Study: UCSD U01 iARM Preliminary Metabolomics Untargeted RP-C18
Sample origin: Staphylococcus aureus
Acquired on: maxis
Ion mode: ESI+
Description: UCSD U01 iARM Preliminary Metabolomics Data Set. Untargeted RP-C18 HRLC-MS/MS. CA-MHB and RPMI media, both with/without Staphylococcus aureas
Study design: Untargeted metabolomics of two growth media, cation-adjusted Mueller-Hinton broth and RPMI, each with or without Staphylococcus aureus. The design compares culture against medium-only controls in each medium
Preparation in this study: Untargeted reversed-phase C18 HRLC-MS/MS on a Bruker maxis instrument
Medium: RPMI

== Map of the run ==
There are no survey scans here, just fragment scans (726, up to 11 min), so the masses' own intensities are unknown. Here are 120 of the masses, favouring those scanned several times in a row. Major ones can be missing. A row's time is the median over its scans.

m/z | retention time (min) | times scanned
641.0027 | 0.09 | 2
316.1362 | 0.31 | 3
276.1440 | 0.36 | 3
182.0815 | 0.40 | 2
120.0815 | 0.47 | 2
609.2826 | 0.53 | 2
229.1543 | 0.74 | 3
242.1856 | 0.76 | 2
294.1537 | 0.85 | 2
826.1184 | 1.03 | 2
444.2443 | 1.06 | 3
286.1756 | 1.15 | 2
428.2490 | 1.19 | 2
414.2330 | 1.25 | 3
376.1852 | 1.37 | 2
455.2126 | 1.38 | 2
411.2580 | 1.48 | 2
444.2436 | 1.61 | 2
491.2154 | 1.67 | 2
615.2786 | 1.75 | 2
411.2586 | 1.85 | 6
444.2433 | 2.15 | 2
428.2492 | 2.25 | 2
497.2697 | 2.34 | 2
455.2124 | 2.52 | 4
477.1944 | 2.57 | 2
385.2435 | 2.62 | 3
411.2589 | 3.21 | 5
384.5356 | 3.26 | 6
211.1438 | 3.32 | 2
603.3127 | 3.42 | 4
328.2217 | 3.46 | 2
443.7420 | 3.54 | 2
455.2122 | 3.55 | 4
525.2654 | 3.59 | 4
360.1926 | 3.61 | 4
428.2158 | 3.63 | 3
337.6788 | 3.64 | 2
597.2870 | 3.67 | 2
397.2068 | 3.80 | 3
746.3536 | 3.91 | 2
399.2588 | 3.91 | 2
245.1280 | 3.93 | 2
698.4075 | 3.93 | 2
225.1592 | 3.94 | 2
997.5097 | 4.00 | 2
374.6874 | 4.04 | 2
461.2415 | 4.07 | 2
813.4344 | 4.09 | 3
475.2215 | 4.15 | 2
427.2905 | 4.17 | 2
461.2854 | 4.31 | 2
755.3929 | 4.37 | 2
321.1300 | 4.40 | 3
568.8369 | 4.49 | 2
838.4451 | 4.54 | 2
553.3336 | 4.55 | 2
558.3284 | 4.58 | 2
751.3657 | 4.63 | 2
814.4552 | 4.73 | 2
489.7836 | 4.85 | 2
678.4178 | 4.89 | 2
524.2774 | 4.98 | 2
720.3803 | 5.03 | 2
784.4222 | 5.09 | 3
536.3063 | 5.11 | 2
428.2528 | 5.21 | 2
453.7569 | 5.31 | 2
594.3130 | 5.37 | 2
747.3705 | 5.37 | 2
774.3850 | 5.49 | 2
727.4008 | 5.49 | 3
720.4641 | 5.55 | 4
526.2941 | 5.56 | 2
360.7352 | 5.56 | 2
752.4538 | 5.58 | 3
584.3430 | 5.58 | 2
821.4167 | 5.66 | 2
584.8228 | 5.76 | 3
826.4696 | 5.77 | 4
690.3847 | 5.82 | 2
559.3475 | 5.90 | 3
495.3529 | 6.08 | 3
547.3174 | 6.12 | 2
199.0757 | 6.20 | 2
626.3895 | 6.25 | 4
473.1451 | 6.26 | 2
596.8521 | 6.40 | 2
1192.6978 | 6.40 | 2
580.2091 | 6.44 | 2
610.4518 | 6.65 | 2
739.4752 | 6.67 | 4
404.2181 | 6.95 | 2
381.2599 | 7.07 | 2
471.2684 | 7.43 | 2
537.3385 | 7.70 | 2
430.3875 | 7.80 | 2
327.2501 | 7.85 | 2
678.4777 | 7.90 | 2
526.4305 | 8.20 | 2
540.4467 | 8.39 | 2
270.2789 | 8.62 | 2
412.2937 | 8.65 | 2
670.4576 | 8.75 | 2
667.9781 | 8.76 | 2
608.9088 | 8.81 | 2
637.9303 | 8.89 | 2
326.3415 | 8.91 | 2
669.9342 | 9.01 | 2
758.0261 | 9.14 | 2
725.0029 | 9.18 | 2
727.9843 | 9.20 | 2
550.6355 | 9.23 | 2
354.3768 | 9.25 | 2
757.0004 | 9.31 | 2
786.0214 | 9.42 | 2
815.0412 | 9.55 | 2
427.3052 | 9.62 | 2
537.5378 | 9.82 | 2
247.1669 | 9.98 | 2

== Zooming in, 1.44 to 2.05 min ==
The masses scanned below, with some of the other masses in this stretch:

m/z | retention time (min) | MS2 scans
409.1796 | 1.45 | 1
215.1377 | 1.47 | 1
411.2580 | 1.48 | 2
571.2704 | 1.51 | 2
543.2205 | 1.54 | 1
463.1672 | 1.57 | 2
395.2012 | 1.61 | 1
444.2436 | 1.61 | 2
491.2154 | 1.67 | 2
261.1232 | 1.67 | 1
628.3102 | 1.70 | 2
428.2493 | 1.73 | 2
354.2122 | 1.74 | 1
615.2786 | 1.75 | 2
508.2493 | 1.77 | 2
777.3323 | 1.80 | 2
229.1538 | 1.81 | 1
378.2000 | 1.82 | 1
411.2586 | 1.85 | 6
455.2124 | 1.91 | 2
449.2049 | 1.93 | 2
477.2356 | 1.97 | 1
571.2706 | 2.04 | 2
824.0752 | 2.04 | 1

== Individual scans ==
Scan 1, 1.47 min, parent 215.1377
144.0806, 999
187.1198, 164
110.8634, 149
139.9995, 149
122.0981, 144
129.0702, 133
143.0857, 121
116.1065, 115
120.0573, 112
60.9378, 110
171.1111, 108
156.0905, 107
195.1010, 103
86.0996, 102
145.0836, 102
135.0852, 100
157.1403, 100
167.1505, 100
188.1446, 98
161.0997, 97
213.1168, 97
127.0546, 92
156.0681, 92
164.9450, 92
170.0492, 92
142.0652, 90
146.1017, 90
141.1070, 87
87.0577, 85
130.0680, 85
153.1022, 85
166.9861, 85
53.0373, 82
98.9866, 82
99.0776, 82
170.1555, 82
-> Candidate ion formulas, none certain: C10H19N2O3+, score 0.11. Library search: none.

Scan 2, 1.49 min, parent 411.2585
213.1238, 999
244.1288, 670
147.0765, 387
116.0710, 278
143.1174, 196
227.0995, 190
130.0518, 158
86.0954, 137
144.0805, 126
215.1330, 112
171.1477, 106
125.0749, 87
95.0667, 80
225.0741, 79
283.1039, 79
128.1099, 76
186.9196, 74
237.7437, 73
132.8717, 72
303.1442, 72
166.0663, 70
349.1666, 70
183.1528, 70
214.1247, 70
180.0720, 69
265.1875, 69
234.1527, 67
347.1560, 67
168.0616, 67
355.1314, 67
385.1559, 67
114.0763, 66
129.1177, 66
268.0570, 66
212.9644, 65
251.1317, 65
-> [M+H]+ of C20H34N4O5; a weak lead is CC(C)C(N)C(=O)NC(C(=O)N1CCCC1C(=O)N1CCCC1C(=O)O)C(C)C or something close to it. This scan alone may not settle the call.
Peaks: 283.1039 C11H15N4O5+; 265.1875 C10H25N4O4+; 244.1288 C10H18N3O4+; 213.1238 C10H17N2O3+; 168.0616 C3H10N3O5+; 166.0663 C12H8N+; 147.0765 C5H11N2O3+; 144.0805 C10H10N+; 143.1174 C7H15N2O+; 130.0518 C5H8NO3+; 116.0710 C5H10NO2+; 86.0954 C5H12N+

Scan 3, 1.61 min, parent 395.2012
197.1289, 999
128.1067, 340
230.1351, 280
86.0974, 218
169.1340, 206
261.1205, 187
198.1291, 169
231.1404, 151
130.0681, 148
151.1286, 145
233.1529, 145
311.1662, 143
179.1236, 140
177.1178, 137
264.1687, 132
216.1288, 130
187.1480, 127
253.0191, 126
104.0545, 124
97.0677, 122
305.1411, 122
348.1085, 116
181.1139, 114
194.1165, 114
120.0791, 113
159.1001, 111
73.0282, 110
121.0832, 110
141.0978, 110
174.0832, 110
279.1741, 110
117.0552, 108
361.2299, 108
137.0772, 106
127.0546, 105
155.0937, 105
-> Small ions: 86.0974 C5H12N+, 73.0282 C3H5O2+. Formula: undetermined. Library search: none.

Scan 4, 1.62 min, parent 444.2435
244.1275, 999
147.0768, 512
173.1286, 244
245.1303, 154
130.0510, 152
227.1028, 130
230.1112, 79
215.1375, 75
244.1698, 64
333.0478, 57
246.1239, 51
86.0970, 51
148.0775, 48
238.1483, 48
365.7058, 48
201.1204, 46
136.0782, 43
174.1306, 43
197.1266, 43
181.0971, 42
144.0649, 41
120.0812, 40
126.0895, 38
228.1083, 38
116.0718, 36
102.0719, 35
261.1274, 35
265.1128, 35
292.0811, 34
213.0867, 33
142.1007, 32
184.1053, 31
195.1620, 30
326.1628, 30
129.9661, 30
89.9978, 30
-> Ion C19H34N5O7+, likely [M+H]+ of C19H33N5O7; structure open.
Peaks: 244.1698 C16H22NO+; 227.1028 C10H15N2O4+; 197.1266 C5H17N4O4+; 181.0971 C9H13N2O2+; 173.1286 C8H17N2O2+; 147.0768 C5H11N2O3+; 130.0510 C5H8NO3+; 120.0812 C8H10N+; 86.0970 C5H12N+
Structure candidates for C19H33N5O7 [M+H]+, most likely first: CCC(C)C(NC(=O)C(N)CO)C(=O)N1CCCC1C(=O)NC(CCC(N)=O)C(=O)O (in silico): 0.13; CC(C)CC(NC(=O)C(N)CO)C(=O)N1CCCC1C(=O)NC(CCC(N)=O)C(=O)O (in silico): 0.06; not listed: 0.81

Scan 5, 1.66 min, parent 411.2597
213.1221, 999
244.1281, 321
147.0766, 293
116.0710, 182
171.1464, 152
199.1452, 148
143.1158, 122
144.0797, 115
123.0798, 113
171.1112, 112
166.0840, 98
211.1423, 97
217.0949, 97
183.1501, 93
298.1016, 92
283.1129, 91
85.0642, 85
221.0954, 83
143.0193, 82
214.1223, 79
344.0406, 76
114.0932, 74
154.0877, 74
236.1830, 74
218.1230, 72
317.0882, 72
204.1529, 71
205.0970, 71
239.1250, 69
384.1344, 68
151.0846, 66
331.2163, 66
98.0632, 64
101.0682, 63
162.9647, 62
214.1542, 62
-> [M+H]+ of C20H34N4O5; probably CC(C)C(N)C(=O)NC(C(=O)N1CCCC1C(=O)N1CCCC1C(=O)O)C(C)C or a near isomer. Likely class: Polypeptides. This scan alone may not settle the call.
Peaks: 331.2163 C18H27N4O2+; 244.1281 C10H18N3O4+; 217.0949 C7H13N4O4+; 214.1542 C10H20N3O2+; 214.1223 C14H16NO+; 211.1423 C6H19N4O4+; 205.0970 C11H13N2O2+; 199.1452 C10H19N2O2+; 183.1501 C10H19N2O+; 154.0877 C8H12NO2+; 147.0766 C5H11N2O3+; 144.0797 C10H10N+; 123.0798 C8H11O+; 116.0710 C5H10NO2+; 114.0932 C6H12NO+; 85.0642 C5H9O+

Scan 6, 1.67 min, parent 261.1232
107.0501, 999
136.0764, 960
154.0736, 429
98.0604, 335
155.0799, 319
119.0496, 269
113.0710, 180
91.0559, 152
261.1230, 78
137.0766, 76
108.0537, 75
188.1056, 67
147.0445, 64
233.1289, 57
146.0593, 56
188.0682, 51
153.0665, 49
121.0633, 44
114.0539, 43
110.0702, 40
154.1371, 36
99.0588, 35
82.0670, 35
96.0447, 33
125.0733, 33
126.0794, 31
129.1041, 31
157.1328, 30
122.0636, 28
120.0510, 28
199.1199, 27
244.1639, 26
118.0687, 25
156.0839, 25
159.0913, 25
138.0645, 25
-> Formula C14H16N2O3, ion [M+H]+. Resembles cyclo(tyrosyl-prolyl) (C1(=O)NC(Cc2ccc(O)cc2)C(=O)N2CCCC12) but not peak for peak; possibly an isomer.
Peaks: 261.1230 C14H17N2O3+ (precursor); 233.1289 C13H17N2O2+ (loss of CO); 188.1056 C12H14NO+ (loss of C2H3NO2); 153.0665 C7H9N2O2+; 147.0445 C9H7O2+; 136.0764 C8H10NO+; 119.0496 C8H7O+; 114.0539 C5H8NO2+; 113.0710 C5H9N2O+; 107.0501 C7H7O+; 98.0604 C5H8NO+; 91.0559 C7H7+

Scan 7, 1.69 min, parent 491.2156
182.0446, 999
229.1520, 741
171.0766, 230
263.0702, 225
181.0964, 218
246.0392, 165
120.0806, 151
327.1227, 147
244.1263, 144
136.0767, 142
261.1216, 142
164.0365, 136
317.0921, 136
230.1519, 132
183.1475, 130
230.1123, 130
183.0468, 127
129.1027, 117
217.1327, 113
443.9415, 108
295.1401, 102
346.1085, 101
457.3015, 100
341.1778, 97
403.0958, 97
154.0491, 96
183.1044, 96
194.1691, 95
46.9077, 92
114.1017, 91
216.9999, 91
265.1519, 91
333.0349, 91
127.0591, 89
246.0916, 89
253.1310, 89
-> Ion C20H35N4O8S+, likely [M+H]+ of C20H34N4O8S; structure open. This scan alone may not settle the call.
Peaks: 317.0921 C11H17N4O5S+; 230.1519 C10H20N3O3+; 230.1123 C9H16N3O4+; 182.0446 C8H8NO4+; 181.0964 C9H13N2O2+; 171.0766 C7H11N2O3+; 136.0767 C8H10NO+; 129.1027 C6H13N2O+; 127.0591 C7H11S+; 120.0806 C8H10N+; 114.1017 C5H12N3+

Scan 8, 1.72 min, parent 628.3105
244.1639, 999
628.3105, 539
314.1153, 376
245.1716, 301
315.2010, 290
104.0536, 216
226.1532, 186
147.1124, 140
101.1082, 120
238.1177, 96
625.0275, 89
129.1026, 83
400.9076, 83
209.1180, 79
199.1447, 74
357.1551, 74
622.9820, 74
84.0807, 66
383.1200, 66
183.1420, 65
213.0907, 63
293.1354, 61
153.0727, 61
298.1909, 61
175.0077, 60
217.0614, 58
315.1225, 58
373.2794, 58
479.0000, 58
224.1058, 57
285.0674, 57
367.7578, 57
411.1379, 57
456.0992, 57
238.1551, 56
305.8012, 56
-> Ion C27H46N7O8S+, likely [M+H]+ of C27H45N7O8S; structure open. This scan alone may not settle the call.
Peaks: 628.3105 C27H46N7O8S+ (precursor); 411.1379 C17H23N4O6S+; 244.1639 C11H22N3O3+; 238.1551 C12H20N3O2+; 199.1447 C10H19N2O2+; 147.1124 C6H15N2O2+; 129.1026 C6H13N2O+; 104.0536 C4H10NS+; 101.1082 C5H13N2+; 84.0807 C5H10N+
Structure candidates for C27H45N7O8S [M+H]+, most likely first: CSCCC(NC(=O)C(C)NC(=O)C1CCC(=O)N1)C(=O)NC(C)C(=O)N1CCCC1C(=O)NC(CCCCN)C(=O)O (in silico): 0.18; not listed: 0.82

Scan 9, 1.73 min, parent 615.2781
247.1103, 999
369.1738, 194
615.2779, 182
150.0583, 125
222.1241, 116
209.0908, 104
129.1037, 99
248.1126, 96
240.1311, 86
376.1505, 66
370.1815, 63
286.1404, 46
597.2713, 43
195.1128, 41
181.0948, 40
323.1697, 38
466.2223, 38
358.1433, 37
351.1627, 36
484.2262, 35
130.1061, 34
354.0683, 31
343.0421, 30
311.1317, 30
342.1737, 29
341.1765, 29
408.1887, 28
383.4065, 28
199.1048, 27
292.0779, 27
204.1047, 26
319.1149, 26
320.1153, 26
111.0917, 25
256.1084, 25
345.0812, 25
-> Ion C26H43N6O9S+, likely [M+H]+ of C26H42N6O9S; structure open.
Peaks: 615.2779 C26H43N6O9S+ (precursor); 597.2713 C26H41N6O8S+ (loss of H2O); 222.1241 C11H16N3O2+; 195.1128 C10H15N2O2+; 150.0583 C5H12NO2S+; 129.1037 C6H13N2O+
Structure candidates for C26H42N6O9S [M+H]+, most likely first: CSCCC(NC(=O)C1CCCN1C(=O)C(CCC(=O)O)NC(=O)C(CCCCN)NC(=O)C1CCC(=O)N1)C(=O)O (in silico): 0.20; not listed: 0.80

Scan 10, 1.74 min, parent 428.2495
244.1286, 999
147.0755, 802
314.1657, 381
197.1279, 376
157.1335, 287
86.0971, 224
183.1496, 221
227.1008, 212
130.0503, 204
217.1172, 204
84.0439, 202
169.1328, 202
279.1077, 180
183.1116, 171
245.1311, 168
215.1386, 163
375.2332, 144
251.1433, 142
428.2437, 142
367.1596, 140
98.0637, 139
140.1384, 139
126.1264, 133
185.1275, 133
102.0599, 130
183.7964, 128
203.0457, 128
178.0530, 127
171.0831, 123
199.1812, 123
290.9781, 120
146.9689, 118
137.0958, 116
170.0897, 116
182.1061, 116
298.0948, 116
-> Ion formula probably C19H34N5O6+. This spectrum alone may not be enough to confirm it.
Peaks: 314.1657 C16H20N5O2+; 215.1386 C10H19N2O3+; 203.0457 C10H7N2O3+; 199.1812 C11H23N2O+; 183.1496 C10H19N2O+; 157.1335 C8H17N2O+; 137.0958 C9H13O+; 130.0503 C5H8NO3+; 126.1264 C8H16N+; 86.0971 C5H12N+; 84.0439 C4H6NO+

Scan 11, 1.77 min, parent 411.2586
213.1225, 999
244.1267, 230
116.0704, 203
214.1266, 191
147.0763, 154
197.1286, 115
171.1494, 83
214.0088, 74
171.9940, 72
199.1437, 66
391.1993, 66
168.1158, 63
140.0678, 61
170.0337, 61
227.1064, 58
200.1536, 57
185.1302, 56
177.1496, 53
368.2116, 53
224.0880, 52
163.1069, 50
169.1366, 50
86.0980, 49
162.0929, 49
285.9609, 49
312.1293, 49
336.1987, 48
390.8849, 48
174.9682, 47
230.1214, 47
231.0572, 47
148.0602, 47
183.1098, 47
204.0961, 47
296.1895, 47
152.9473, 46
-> Ion C20H35N4O5+, likely [M+H]+ of C20H34N4O5; structure open. This scan alone may not settle the call.
Peaks: 199.1437 C10H19N2O2+; 197.1286 C10H17N2O2+; 185.1302 C9H17N2O2+; 183.1098 C4H15N4O4+; 177.1496 C9H21O3+; 171.1494 C9H19N2O+; 163.1069 C6H15N2O3+; 162.0929 C10H12NO+; 148.0602 C5H10NO4+; 147.0763 C5H11N2O3+; 116.0704 C5H10NO2+; 86.0980 C5H12N+
Structure candidates for C20H34N4O5 [M+H]+, most likely first: CC(C)C(N)C(=O)NC(C(=O)N1CCCC1C(=O)N1CCCC1C(=O)O)C(C)C: 0.36; not listed: 0.64

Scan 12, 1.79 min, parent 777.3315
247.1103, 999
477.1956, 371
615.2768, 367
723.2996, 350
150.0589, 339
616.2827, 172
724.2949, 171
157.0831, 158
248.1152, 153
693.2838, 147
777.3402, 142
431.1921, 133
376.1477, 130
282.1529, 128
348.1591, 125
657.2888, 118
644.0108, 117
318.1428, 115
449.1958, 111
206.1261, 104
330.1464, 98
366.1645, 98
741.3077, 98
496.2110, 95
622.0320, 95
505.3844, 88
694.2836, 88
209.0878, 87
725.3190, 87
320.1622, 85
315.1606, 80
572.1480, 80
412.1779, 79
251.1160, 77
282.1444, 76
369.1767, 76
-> Precursor loses 3 H2O to 723.2996, C6H10O5 to 615.2768. Formula: undetermined. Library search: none.

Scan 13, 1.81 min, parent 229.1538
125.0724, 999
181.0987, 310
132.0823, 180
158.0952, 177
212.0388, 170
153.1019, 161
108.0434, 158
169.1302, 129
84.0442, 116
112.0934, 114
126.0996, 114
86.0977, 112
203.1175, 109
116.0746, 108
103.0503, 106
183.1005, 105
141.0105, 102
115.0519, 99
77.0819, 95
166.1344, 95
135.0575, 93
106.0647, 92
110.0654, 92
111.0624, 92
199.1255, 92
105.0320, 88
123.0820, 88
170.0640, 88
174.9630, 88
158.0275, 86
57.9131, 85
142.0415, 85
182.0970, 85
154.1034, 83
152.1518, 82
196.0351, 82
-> Small ions: 86.0977 C5H12N+. Candidate ion formulas, none certain: C11H21N2O3+, score 0.31. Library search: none.

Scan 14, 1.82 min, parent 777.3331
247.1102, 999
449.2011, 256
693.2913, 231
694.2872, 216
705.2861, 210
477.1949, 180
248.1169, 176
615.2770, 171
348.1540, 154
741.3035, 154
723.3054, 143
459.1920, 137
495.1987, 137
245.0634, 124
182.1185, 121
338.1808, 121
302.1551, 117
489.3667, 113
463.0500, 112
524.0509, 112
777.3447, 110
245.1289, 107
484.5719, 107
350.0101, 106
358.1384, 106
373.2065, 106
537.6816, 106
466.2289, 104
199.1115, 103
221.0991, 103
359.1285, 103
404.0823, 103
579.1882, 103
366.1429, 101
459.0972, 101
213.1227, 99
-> Precursor loses 3 H2O to 723.3054, C6H10O5 to 615.2770. Formula: undetermined. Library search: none.

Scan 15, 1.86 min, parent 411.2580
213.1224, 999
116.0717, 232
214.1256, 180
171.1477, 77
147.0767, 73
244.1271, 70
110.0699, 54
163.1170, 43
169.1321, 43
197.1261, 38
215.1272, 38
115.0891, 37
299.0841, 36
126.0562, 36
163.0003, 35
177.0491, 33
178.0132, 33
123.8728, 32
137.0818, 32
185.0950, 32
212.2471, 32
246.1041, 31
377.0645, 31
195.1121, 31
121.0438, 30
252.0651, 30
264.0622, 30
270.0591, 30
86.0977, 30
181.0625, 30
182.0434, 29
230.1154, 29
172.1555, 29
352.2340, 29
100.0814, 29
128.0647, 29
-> Ion formula probably C20H35N4O5+.
Peaks: 147.0767 C5H11N2O3+; 116.0717 C5H10NO2+; 110.0699 C5H8N3+
Structure candidates for C20H34N4O5 [M+H]+, most likely first: CC(C)C(N)C(=O)NC(C(=O)N1CCCC1C(=O)N1CCCC1C(=O)O)C(C)C: 0.44; not listed: 0.56

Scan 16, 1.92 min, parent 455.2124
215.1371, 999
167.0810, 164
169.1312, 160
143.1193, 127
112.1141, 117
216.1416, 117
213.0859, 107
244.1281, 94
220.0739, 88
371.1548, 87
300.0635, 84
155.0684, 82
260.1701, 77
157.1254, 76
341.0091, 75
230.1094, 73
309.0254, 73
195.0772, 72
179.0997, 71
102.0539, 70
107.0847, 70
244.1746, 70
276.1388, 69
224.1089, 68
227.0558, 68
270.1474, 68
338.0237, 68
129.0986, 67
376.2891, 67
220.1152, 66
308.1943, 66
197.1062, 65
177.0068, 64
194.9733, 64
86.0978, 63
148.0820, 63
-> Ion formula C20H31N4O8+; adduct and structure open. This scan alone may not settle the call.

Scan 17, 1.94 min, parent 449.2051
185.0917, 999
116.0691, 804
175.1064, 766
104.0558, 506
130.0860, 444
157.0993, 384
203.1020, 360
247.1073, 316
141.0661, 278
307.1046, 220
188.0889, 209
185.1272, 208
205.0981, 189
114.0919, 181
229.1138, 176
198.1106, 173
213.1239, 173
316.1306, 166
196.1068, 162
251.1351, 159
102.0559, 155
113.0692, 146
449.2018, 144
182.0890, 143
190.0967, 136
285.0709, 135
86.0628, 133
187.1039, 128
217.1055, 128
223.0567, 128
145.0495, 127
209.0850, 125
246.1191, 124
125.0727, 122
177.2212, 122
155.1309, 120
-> [M+H]+ of C18H32N4O7S; a weak lead is CSCCC(NC(=O)C(NC(=O)C(N)C(C)O)C(C)O)C(=O)N1CCCC1C(=O)O or something close to it. Likely class: Carboxylic acids and derivatives. This scan alone may not settle the call.
Peaks: 307.1046 C10H19N4O5S+; 285.0709 C11H13N2O7+; 247.1073 C8H15N4O5+; 213.1239 C10H17N2O3+; 205.0981 C11H13N2O2+; 203.1020 C8H15N2O4+; 198.1106 C5H16N3O5+; 190.0967 C10H12N3O+; 185.1272 C9H17N2O2+; 185.0917 C8H13N2O3+; 175.1064 C7H15N2O3+; 157.0993 C7H13N2O2+; 145.0495 C6H9O4+; 141.0661 C6H9N2O2+; 130.0860 C6H12NO2+; 125.0727 C6H9N2O+; 114.0919 C6H12NO+; 102.0559 C4H8NO2+

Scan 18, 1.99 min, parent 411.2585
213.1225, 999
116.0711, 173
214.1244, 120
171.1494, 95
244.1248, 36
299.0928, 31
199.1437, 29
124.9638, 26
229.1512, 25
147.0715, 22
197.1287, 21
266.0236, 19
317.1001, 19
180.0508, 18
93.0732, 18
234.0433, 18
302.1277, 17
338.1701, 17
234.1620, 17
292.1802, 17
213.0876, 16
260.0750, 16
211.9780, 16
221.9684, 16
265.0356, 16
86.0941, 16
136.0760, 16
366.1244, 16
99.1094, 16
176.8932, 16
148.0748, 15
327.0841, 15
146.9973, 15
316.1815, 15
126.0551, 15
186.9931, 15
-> [M+H]+ of C20H34N4O5; probably CC(C)C(N)C(=O)NC(C(=O)N1CCCC1C(=O)N1CCCC1C(=O)O)C(C)C or a near isomer.
Peaks: 171.1494 C9H19N2O+; 116.0711 C5H10NO2+

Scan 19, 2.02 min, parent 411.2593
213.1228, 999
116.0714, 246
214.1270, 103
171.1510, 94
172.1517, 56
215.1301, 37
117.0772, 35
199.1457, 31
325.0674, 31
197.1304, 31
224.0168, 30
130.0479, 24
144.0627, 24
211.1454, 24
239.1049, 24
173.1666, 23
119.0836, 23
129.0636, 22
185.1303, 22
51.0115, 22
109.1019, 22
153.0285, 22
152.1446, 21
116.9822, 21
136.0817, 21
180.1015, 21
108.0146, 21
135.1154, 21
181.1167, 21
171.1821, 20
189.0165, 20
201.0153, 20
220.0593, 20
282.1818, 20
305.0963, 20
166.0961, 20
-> [M+H]+ of C20H34N4O5; probably CC(C)C(N)C(=O)NC(C(=O)N1CCCC1C(=O)N1CCCC1C(=O)O)C(C)C or a near isomer.
Peaks: 213.1228 C10H17N2O3+; 171.1510 C9H19N2O+; 116.0714 C5H10NO2+

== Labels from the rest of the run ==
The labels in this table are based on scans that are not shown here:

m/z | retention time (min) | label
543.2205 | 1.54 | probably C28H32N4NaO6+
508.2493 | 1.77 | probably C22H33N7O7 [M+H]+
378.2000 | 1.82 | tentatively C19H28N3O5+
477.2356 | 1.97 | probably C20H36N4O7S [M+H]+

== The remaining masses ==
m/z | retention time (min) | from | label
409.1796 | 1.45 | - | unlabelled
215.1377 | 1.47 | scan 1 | unlabelled
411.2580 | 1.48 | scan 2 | tentatively CC(C)C(N)C(=O)NC(C(=O)N1CCCC1C(=O)N1CCCC1C(=O)O)C(C)C or an isomer, C20H34N4O5 [M+H]+
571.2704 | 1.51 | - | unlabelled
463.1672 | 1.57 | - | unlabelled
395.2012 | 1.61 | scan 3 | unlabelled
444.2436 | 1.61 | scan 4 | probably C19H33N5O7 [M+H]+
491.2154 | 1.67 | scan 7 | probably C20H34N4O8S [M+H]+
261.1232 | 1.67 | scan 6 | tentatively cyclo(tyrosyl-prolyl) or an isomer, C14H16N2O3 [M+H]+
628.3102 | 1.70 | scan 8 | probably C27H45N7O8S [M+H]+
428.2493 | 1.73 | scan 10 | tentatively C19H34N5O6+
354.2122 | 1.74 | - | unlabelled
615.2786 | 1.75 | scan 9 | probably C26H42N6O9S [M+H]+
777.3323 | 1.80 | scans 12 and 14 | unlabelled
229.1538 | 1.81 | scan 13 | unlabelled
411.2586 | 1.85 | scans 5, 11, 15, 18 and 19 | likely CC(C)C(N)C(=O)NC(C(=O)N1CCCC1C(=O)N1CCCC1C(=O)O)C(C)C or an isomer, C20H34N4O5 [M+H]+
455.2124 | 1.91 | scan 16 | probably C20H31N4O8+
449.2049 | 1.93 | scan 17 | tentatively CSCCC(NC(=O)C(NC(=O)C(N)C(C)O)C(C)O)C(=O)N1CCCC1C(=O)O or an isomer, C18H32N4O7S [M+H]+
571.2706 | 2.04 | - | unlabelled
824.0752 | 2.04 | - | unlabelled